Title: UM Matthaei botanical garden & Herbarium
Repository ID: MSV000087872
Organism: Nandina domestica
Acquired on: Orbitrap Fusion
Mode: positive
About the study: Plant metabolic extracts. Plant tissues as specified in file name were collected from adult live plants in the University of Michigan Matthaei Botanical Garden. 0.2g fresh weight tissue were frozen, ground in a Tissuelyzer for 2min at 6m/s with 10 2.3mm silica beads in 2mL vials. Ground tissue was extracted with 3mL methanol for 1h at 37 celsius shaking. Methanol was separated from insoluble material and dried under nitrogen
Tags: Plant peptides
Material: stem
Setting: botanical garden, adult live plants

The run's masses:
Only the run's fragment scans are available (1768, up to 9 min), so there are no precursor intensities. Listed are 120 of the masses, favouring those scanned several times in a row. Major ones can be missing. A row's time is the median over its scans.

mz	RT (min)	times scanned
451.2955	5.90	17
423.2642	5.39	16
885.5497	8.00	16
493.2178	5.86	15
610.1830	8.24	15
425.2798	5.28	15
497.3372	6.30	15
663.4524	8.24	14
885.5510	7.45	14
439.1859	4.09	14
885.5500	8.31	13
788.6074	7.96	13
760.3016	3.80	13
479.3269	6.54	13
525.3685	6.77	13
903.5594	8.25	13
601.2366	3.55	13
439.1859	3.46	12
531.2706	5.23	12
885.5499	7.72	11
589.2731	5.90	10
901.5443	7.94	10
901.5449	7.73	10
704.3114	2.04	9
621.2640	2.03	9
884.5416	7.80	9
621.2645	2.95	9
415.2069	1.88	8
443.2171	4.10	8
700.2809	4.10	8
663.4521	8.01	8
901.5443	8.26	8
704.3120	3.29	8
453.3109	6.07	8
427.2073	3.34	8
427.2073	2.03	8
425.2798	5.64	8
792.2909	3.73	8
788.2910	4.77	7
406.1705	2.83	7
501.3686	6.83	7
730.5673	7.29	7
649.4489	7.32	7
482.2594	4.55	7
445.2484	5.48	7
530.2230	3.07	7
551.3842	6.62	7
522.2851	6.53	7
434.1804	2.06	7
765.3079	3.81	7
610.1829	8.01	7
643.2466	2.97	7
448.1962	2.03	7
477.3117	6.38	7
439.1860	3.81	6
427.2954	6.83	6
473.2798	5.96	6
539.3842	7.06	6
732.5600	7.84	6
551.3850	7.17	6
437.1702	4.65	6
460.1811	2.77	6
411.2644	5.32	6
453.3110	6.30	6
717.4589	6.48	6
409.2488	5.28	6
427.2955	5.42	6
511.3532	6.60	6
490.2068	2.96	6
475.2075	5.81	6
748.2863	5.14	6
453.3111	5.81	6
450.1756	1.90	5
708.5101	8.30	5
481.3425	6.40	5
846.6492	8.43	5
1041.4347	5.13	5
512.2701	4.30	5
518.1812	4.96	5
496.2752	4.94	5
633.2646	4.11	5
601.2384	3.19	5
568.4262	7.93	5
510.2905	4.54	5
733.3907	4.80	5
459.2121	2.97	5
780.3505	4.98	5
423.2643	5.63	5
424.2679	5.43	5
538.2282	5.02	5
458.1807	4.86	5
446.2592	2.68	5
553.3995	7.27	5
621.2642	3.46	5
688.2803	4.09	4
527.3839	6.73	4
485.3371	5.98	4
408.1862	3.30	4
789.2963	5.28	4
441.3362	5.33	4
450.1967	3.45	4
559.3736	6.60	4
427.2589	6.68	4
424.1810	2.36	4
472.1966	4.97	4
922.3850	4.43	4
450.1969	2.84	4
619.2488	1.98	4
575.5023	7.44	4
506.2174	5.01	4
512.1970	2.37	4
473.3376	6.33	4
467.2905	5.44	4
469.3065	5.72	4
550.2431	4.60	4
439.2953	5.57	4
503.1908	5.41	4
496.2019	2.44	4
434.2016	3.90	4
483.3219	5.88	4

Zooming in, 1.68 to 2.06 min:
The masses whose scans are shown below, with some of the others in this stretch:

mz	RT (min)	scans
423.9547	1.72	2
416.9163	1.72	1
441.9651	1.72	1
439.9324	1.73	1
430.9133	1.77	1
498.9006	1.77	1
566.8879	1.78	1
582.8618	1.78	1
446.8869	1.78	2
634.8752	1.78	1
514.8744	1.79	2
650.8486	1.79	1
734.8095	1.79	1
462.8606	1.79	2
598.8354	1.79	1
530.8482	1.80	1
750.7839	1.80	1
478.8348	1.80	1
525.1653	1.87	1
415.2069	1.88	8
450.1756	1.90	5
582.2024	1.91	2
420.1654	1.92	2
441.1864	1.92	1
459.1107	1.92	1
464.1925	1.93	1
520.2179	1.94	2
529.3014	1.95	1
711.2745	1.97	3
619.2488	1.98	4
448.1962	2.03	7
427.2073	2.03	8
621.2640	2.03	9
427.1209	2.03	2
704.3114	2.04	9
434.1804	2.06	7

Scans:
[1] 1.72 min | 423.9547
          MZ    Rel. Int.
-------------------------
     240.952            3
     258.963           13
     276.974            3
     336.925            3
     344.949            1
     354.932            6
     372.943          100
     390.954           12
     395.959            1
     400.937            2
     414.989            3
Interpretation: Reads as inorganic or metal-containing ion. Confidence 0.80.

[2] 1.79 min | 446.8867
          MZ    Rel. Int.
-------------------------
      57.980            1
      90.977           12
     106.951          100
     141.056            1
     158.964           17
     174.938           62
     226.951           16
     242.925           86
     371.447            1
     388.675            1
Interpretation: Reads as inorganic or metal-containing ion. Confidence 0.80.

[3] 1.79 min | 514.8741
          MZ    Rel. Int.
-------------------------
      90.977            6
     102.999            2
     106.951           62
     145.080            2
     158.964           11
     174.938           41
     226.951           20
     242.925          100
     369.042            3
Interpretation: Reads as inorganic or metal-containing ion. Confidence 0.80.

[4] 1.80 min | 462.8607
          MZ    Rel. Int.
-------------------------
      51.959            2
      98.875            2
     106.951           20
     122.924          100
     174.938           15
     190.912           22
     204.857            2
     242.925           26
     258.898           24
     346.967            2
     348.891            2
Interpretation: Reads as inorganic or metal-containing ion. Confidence 0.80.

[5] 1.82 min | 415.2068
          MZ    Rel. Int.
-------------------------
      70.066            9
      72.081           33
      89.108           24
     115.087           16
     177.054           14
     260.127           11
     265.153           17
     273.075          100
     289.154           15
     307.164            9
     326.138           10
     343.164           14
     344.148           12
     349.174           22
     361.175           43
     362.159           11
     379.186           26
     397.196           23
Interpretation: C19H31N2O8+; most likely C19H30N2O8 as [M+H]+. No structure assigned. Confidence 0.82.
Peak formulas, by exact mass: m/z 70.066 C4H8N+; m/z 72.081 C4H10N+; m/z 89.108 C4H13N2+; m/z 115.087 C5H11N2O+; m/z 289.154 C16H21N2O3+; m/z 307.164 C16H23N2O4+; m/z 326.138 C19H20NO4+; m/z 343.164 C19H23N2O4+; m/z 344.148 C19H22NO5+; m/z 349.174 C18H25N2O5+; m/z 361.175 C19H25N2O5+ (loss of 3 H2O); m/z 362.159 C19H24NO6+ (loss of 2 H2O + NH3); m/z 379.186 C19H27N2O6+ (loss of 2 H2O); m/z 397.196 C19H29N2O7+ (loss of H2O)

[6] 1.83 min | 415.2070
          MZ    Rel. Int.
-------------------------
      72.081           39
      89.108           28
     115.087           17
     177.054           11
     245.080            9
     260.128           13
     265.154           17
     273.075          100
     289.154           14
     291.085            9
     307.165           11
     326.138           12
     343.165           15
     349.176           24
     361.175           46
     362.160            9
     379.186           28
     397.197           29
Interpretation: C19H31N2O8+; most likely C19H30N2O8 as [M+H]+. No structure assigned. Confidence 0.82.
Peak formulas, by exact mass: m/z 72.081 C4H10N+; m/z 89.108 C4H13N2+; m/z 115.087 C5H11N2O+; m/z 265.154 C14H21N2O3+; m/z 289.154 C16H21N2O3+; m/z 307.165 C16H23N2O4+; m/z 326.138 C19H20NO4+; m/z 343.165 C19H23N2O4+; m/z 349.176 C18H25N2O5+; m/z 361.175 C19H25N2O5+ (loss of 3 H2O); m/z 362.160 C19H24NO6+ (loss of 2 H2O + NH3); m/z 379.186 C19H27N2O6+ (loss of 2 H2O); m/z 397.197 C19H29N2O7+ (loss of H2O)

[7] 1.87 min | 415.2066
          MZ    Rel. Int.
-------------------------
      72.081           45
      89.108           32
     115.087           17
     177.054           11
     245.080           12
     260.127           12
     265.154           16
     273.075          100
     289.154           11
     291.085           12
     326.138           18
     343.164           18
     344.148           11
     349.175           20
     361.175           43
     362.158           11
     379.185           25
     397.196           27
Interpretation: C19H31N2O8+; most likely C19H30N2O8 as [M+H]+. No structure assigned. Confidence 0.82.
Peak formulas, by exact mass: m/z 72.081 C4H10N+; m/z 89.108 C4H13N2+; m/z 115.087 C5H11N2O+; m/z 265.154 C14H21N2O3+; m/z 289.154 C16H21N2O3+; m/z 326.138 C19H20NO4+; m/z 343.164 C19H23N2O4+; m/z 344.148 C19H22NO5+; m/z 349.175 C18H25N2O5+; m/z 361.175 C19H25N2O5+ (loss of 3 H2O); m/z 362.158 C19H24NO6+ (loss of 2 H2O + NH3); m/z 379.185 C19H27N2O6+ (loss of 2 H2O); m/z 397.196 C19H29N2O7+ (loss of H2O)

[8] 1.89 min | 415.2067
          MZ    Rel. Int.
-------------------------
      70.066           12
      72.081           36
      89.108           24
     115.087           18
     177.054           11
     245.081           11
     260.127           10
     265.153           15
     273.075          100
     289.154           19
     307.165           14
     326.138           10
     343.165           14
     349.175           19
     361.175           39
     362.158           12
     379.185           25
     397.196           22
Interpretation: C19H31N2O8+; most likely C19H30N2O8 as [M+H]+. No structure assigned. Confidence 0.82.
Peak formulas, by exact mass: m/z 70.066 C4H8N+; m/z 72.081 C4H10N+; m/z 89.108 C4H13N2+; m/z 115.087 C5H11N2O+; m/z 265.153 C14H21N2O3+; m/z 289.154 C16H21N2O3+; m/z 307.165 C16H23N2O4+; m/z 326.138 C19H20NO4+; m/z 343.165 C19H23N2O4+; m/z 349.175 C18H25N2O5+; m/z 361.175 C19H25N2O5+ (loss of 3 H2O); m/z 362.158 C19H24NO6+ (loss of 2 H2O + NH3); m/z 379.185 C19H27N2O6+ (loss of 2 H2O); m/z 397.196 C19H29N2O7+ (loss of H2O)

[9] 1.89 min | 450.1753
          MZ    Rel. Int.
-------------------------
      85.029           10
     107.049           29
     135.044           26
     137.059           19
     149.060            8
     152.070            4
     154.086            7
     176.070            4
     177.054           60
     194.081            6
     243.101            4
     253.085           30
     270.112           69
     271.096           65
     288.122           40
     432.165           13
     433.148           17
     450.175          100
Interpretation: Composition C22H28NO9+; not identified further. Confidence 1.00.
Peak formulas, by exact mass: m/z 85.029 C4H5O2+; m/z 107.049 C7H7O+; m/z 135.044 C8H7O2+; m/z 137.059 C8H9O2+; m/z 149.060 C9H9O2+; m/z 152.070 C8H10NO2+; m/z 154.086 C8H12NO2+; m/z 176.070 C10H10NO2+; m/z 194.081 C10H12NO3+; m/z 243.101 C15H15O3+; m/z 253.085 C16H13O3+; m/z 270.112 C16H16NO3+; m/z 271.096 C16H15O4+; m/z 288.122 C16H18NO4+; m/z 432.165 C22H26NO8+ (loss of H2O); m/z 433.148 C22H25O9+ (loss of NH3); m/z 450.175 C22H28NO9+ (precursor)

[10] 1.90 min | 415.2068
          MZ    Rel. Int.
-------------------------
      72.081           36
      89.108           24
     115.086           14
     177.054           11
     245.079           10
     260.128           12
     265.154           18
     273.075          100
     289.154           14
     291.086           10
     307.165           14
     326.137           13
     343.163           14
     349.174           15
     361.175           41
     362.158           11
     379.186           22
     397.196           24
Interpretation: C19H31N2O8+; most likely C19H30N2O8 as [M+H]+. No structure assigned. Confidence 0.82.
Peak formulas, by exact mass: m/z 72.081 C4H10N+; m/z 89.108 C4H13N2+; m/z 115.086 C5H11N2O+; m/z 265.154 C14H21N2O3+; m/z 289.154 C16H21N2O3+; m/z 307.165 C16H23N2O4+; m/z 326.137 C19H20NO4+; m/z 343.163 C16H25NO7+•; m/z 349.174 C18H25N2O5+; m/z 361.175 C19H25N2O5+ (loss of 3 H2O); m/z 362.158 C19H24NO6+ (loss of 2 H2O + NH3); m/z 379.186 C19H27N2O6+ (loss of 2 H2O); m/z 397.196 C19H29N2O7+ (loss of H2O)

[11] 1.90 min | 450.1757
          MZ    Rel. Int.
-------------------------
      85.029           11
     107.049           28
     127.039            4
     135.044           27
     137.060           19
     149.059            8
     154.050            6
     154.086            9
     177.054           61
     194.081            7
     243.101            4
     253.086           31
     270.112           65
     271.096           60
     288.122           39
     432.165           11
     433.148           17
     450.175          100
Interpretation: C22H28NO9+; most likely C22H27NO9 as [M+H]+. No structure assigned. Confidence 0.86.
Peak formulas, by exact mass: m/z 85.029 C4H5O2+; m/z 107.049 C7H7O+; m/z 127.039 C6H7O3+; m/z 135.044 C8H7O2+; m/z 137.060 C8H9O2+; m/z 149.059 C9H9O2+; m/z 154.050 C7H8NO3+; m/z 154.086 C8H12NO2+; m/z 194.081 C10H12NO3+; m/z 243.101 C15H15O3+; m/z 253.086 C16H13O3+; m/z 270.112 C16H16NO3+; m/z 271.096 C16H15O4+; m/z 288.122 C16H18NO4+; m/z 432.165 C22H26NO8+ (loss of H2O); m/z 433.148 C22H25O9+ (loss of NH3); m/z 450.175 C22H28NO9+ (precursor)

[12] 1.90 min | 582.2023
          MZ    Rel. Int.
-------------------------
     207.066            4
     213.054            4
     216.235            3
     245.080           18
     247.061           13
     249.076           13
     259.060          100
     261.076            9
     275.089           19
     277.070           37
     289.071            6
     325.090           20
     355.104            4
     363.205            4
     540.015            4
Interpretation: C23H36NO16+; most likely C23H32O16 as [M+NH4]+. No structure assigned. A better scan would help confirm this. Confidence 0.81.
Peak formulas, by exact mass: m/z 213.054 C13H9O3+; m/z 245.080 C14H13O4+; m/z 249.076 C13H13O5+; m/z 259.060 C14H11O5+; m/z 261.076 C14H13O5+; m/z 277.070 C14H13O6+; m/z 289.071 C15H13O6+

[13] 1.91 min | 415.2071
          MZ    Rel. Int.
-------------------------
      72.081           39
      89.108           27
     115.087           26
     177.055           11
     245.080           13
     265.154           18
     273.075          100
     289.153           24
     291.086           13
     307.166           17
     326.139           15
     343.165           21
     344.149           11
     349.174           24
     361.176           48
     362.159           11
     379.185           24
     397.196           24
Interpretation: C19H31N2O8+; most likely C19H30N2O8 as [M+H]+. No structure assigned. Confidence 0.82.
Peak formulas, by exact mass: m/z 72.081 C4H10N+; m/z 89.108 C4H13N2+; m/z 115.087 C5H11N2O+; m/z 265.154 C14H21N2O3+; m/z 289.153 C16H21N2O3+; m/z 307.166 C16H23N2O4+; m/z 326.139 C19H20NO4+; m/z 343.165 C19H23N2O4+; m/z 344.149 C19H22NO5+; m/z 349.174 C18H25N2O5+; m/z 361.176 C19H25N2O5+ (loss of 3 H2O); m/z 362.159 C19H24NO6+ (loss of 2 H2O + NH3); m/z 379.185 C19H27N2O6+ (loss of 2 H2O); m/z 397.196 C19H29N2O7+ (loss of H2O)

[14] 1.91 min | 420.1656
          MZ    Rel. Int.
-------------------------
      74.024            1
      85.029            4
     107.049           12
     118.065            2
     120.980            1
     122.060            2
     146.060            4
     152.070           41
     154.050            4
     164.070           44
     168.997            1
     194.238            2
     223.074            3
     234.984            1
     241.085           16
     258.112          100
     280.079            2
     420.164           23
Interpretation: C21H26NO8+; most likely C21H25NO8 as [M+H]+. No structure assigned. Confidence 0.90.
Peak formulas, by exact mass: m/z 85.029 C4H5O2+; m/z 107.049 C7H7O+; m/z 152.070 C8H10NO2+; m/z 164.070 C9H10NO2+; m/z 241.085 C15H13O3+; m/z 258.112 C15H16NO3+; m/z 420.164 C21H26NO8+ (precursor)

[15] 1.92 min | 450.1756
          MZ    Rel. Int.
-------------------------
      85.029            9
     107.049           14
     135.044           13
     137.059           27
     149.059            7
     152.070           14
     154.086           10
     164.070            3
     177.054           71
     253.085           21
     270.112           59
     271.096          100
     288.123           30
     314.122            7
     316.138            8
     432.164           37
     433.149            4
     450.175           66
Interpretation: Composition C22H28NO9+; not identified further. Confidence 1.00.
Peak formulas, by exact mass: m/z 85.029 C4H5O2+; m/z 107.049 C7H7O+; m/z 135.044 C8H7O2+; m/z 137.059 C8H9O2+; m/z 149.059 C9H9O2+; m/z 152.070 C8H10NO2+; m/z 154.086 C8H12NO2+; m/z 253.085 C16H13O3+; m/z 270.112 C16H16NO3+; m/z 271.096 C16H15O4+; m/z 288.123 C16H18NO4+; m/z 314.122 C14H20NO7+; m/z 316.138 C14H22NO7+; m/z 432.164 C22H26NO8+ (loss of H2O); m/z 433.149 C22H25O9+ (loss of NH3); m/z 450.175 C22H28NO9+ (precursor)

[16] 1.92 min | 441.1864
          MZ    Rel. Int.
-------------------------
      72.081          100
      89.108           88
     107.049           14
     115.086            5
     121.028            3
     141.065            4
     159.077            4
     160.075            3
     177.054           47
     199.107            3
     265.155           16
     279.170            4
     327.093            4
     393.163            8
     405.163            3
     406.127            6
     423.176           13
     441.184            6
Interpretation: C20H29N2O9+; most likely C20H28N2O9 as [M+H]+. No structure assigned. Confidence 0.73.
Structure candidates for C20H28N2O9 [M+H]+, most likely first: COc1ccc(C=CC(=O)NCCCCN)cc1OC1OC(C(=O)O)C(O)C(O)C1O (in silico): 13%; COc1cc(C=CC(=O)NCCCCN)ccc1OC1OC(C(=O)O)C(O)C(O)C1O (in silico): 8%; not listed: 79%
Peak formulas, by exact mass: m/z 72.081 C4H10N+; m/z 89.108 C4H13N2+; m/z 107.049 C7H7O+; m/z 115.086 C5H11N2O+; m/z 141.065 C6H9N2O2+; m/z 159.077 C6H11N2O3+; m/z 265.155 C14H21N2O3+; m/z 423.176 C20H27N2O8+ (loss of H2O); m/z 441.184 C20H29N2O9+ (precursor)

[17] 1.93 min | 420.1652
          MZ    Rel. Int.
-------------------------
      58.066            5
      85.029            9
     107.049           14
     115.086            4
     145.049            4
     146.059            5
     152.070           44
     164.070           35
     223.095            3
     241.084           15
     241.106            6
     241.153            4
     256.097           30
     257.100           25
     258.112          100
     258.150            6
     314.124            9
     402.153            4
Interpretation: C21H26NO8+; most likely C21H25NO8 as [M+H]+. No structure assigned. Confidence 0.87.
Peak formulas, by exact mass: m/z 58.066 C3H8N+; m/z 85.029 C4H5O2+; m/z 107.049 C7H7O+; m/z 146.059 C9H8NO+; m/z 152.070 C8H10NO2+; m/z 164.070 C9H10NO2+; m/z 241.106 C12H17O5+; m/z 256.097 C15H14NO3+; m/z 258.112 C15H16NO3+; m/z 314.124 C14H20NO7+

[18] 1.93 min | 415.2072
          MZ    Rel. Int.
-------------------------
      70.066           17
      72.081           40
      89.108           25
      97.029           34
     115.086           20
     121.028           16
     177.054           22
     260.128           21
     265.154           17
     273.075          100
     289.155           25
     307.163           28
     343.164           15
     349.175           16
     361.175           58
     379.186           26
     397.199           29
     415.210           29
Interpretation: C19H31N2O8+; most likely C19H30N2O8 as [M+H]+. No structure assigned. Confidence 0.80.
Peak formulas, by exact mass: m/z 70.066 C4H8N+; m/z 72.081 C4H10N+; m/z 89.108 C4H13N2+; m/z 97.029 C5H5O2+; m/z 115.086 C5H11N2O+; m/z 121.028 C7H5O2+; m/z 265.154 C14H21N2O3+; m/z 289.155 C16H21N2O3+; m/z 343.164 C19H23N2O4+; m/z 349.175 C18H25N2O5+; m/z 361.175 C19H25N2O5+ (loss of 3 H2O); m/z 379.186 C19H27N2O6+ (loss of 2 H2O); m/z 415.210 C19H31N2O8+ (precursor)

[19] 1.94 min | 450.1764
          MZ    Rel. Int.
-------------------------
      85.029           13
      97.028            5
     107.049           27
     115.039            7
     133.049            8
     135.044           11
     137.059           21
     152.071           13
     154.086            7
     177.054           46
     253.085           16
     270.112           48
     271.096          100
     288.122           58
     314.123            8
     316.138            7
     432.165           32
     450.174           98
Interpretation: Composition C22H28NO9+; not identified further. Confidence 1.00.
Peak formulas, by exact mass: m/z 85.029 C4H5O2+; m/z 97.028 C5H5O2+; m/z 107.049 C7H7O+; m/z 115.039 C5H7O3+; m/z 133.049 C5H9O4+; m/z 135.044 C8H7O2+; m/z 137.059 C8H9O2+; m/z 152.071 C8H10NO2+; m/z 154.086 C8H12NO2+; m/z 253.085 C16H13O3+; m/z 270.112 C16H16NO3+; m/z 271.096 C16H15O4+; m/z 288.122 C16H18NO4+; m/z 314.123 C14H20NO7+; m/z 316.138 C14H22NO7+; m/z 432.165 C22H26NO8+ (loss of H2O); m/z 450.174 C22H28NO9+ (precursor)

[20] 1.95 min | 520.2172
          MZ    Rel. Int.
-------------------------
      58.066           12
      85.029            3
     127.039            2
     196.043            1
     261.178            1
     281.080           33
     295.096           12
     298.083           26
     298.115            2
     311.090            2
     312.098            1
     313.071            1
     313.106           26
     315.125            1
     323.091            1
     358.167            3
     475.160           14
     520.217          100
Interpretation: Composition C26H34NO10+; not identified further. Confidence 0.96.
Peak formulas, by exact mass: m/z 58.066 C3H8N+; m/z 85.029 C4H5O2+; m/z 127.039 C6H7O3+; m/z 281.080 C17H13O4+; m/z 295.096 C18H15O4+; m/z 298.083 C17H14O5+•; m/z 311.090 C18H15O5+; m/z 313.071 C17H13O6+; m/z 313.106 C18H17O5+; m/z 475.160 C24H27O10+ (loss of C2H7N); m/z 520.217 C26H34NO10+ (precursor)

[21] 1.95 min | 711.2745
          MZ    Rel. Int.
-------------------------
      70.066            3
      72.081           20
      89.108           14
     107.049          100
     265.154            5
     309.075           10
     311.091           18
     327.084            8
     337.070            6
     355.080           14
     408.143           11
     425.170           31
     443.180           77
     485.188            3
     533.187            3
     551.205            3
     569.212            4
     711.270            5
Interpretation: Tentative composition C36H43N2O13+. Confidence 0.68.
Peak formulas, by exact mass: m/z 72.081 C4H10N+; m/z 89.108 C4H13N2+; m/z 107.049 C7H7O+; m/z 265.154 C14H21N2O3+; m/z 309.075 C18H13O5+; m/z 311.091 C18H15O5+; m/z 337.070 C19H13O6+; m/z 355.080 C19H15O7+; m/z 408.143 C23H22NO6+; m/z 425.170 C23H25N2O6+; m/z 443.180 C23H27N2O7+; m/z 711.270 C36H43N2O13+ (precursor)

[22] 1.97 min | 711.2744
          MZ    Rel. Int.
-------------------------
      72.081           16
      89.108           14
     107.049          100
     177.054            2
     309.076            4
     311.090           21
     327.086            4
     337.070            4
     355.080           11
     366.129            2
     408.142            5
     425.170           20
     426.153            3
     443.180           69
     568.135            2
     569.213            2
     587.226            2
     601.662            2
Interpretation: Tentative composition C36H43N2O13+. Confidence 0.68.
Peak formulas, by exact mass: m/z 72.081 C4H10N+; m/z 89.108 C4H13N2+; m/z 107.049 C7H7O+; m/z 311.090 C18H15O5+; m/z 327.086 C18H15O6+; m/z 337.070 C19H13O6+; m/z 355.080 C19H15O7+; m/z 425.170 C23H25N2O6+; m/z 443.180 C23H27N2O7+

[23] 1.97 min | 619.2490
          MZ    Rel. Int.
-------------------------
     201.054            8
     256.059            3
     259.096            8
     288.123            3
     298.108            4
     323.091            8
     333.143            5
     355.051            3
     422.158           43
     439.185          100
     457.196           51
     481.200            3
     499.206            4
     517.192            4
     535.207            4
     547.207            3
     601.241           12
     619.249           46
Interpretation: C30H39N2O12+; most likely C30H38N2O12 as [M+H]+. No structure assigned. Confidence 0.97.
Peak formulas, by exact mass: m/z 201.054 C12H9O3+; m/z 259.096 C15H15O4+; m/z 298.108 C17H16NO4+; m/z 323.091 C19H15O5+; m/z 333.143 C17H21N2O5+; m/z 422.158 C24H24NO6+; m/z 439.185 C24H27N2O6+; m/z 457.196 C24H29N2O7+; m/z 535.207 C29H31N2O8+; m/z 619.249 C30H39N2O12+ (precursor)

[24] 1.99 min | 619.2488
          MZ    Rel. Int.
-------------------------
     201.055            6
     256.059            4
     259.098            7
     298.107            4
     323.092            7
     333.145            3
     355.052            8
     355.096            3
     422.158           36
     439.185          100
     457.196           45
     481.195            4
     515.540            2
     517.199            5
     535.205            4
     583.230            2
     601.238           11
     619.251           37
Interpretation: C30H39N2O12+; most likely C30H38N2O12 as [M+H]+. No structure assigned. Confidence 0.96.
Peak formulas, by exact mass: m/z 201.055 C12H9O3+; m/z 298.107 C17H16NO4+; m/z 323.092 C7H19N2O12+; m/z 422.158 C24H24NO6+; m/z 439.185 C24H27N2O6+; m/z 457.196 C24H29N2O7+; m/z 601.238 C30H37N2O11+ (loss of H2O); m/z 619.251 C30H39N2O12+ (precursor)

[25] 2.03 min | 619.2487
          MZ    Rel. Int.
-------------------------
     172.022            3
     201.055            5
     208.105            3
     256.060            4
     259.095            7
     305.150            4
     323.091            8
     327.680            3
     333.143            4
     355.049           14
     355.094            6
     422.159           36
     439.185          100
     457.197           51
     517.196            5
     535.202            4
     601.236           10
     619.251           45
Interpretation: C30H39N2O12+; most likely C30H38N2O12 as [M+H]+. No structure assigned. Confidence 0.95.
Peak formulas, by exact mass: m/z 201.055 C12H9O3+; m/z 259.095 C15H15O4+; m/z 305.150 C16H21N2O4+; m/z 323.091 C19H15O5+; m/z 422.159 C24H24NO6+; m/z 439.185 C24H27N2O6+; m/z 457.197 C24H29N2O7+; m/z 517.196 C29H29N2O7+; m/z 619.251 C30H39N2O12+ (precursor)

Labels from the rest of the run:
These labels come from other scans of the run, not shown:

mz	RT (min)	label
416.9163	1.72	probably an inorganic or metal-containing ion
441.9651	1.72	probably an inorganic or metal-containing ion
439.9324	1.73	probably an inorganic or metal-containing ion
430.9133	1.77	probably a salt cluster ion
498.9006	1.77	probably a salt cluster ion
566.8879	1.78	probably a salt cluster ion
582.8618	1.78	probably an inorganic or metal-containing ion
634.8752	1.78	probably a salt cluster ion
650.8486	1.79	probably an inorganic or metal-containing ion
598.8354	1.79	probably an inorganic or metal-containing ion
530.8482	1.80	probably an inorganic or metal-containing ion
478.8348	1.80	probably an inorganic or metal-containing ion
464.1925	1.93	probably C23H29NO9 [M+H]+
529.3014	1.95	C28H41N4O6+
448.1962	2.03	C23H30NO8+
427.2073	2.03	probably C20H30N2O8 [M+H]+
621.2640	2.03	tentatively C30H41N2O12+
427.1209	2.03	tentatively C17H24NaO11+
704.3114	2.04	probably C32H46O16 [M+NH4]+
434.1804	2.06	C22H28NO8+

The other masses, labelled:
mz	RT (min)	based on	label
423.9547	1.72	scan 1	probably an inorganic or metal-containing ion
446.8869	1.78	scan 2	probably an inorganic or metal-containing ion
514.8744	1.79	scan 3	probably an inorganic or metal-containing ion
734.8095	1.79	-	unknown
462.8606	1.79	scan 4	probably an inorganic or metal-containing ion
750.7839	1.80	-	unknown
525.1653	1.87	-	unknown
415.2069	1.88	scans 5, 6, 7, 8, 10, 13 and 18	probably C19H30N2O8 [M+H]+
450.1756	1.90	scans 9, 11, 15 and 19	probably C22H27NO9 [M+H]+
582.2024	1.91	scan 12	probably C23H32O16 [M+NH4]+
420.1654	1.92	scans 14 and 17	probably C21H25NO8 [M+H]+
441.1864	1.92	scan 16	probably C20H28N2O9 [M+H]+
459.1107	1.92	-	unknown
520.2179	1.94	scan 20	C26H34NO10+
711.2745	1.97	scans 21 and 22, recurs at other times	tentatively C36H43N2O13+ (perhaps background, or a peak's tail)
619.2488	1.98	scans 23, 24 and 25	probably C30H38N2O12 [M+H]+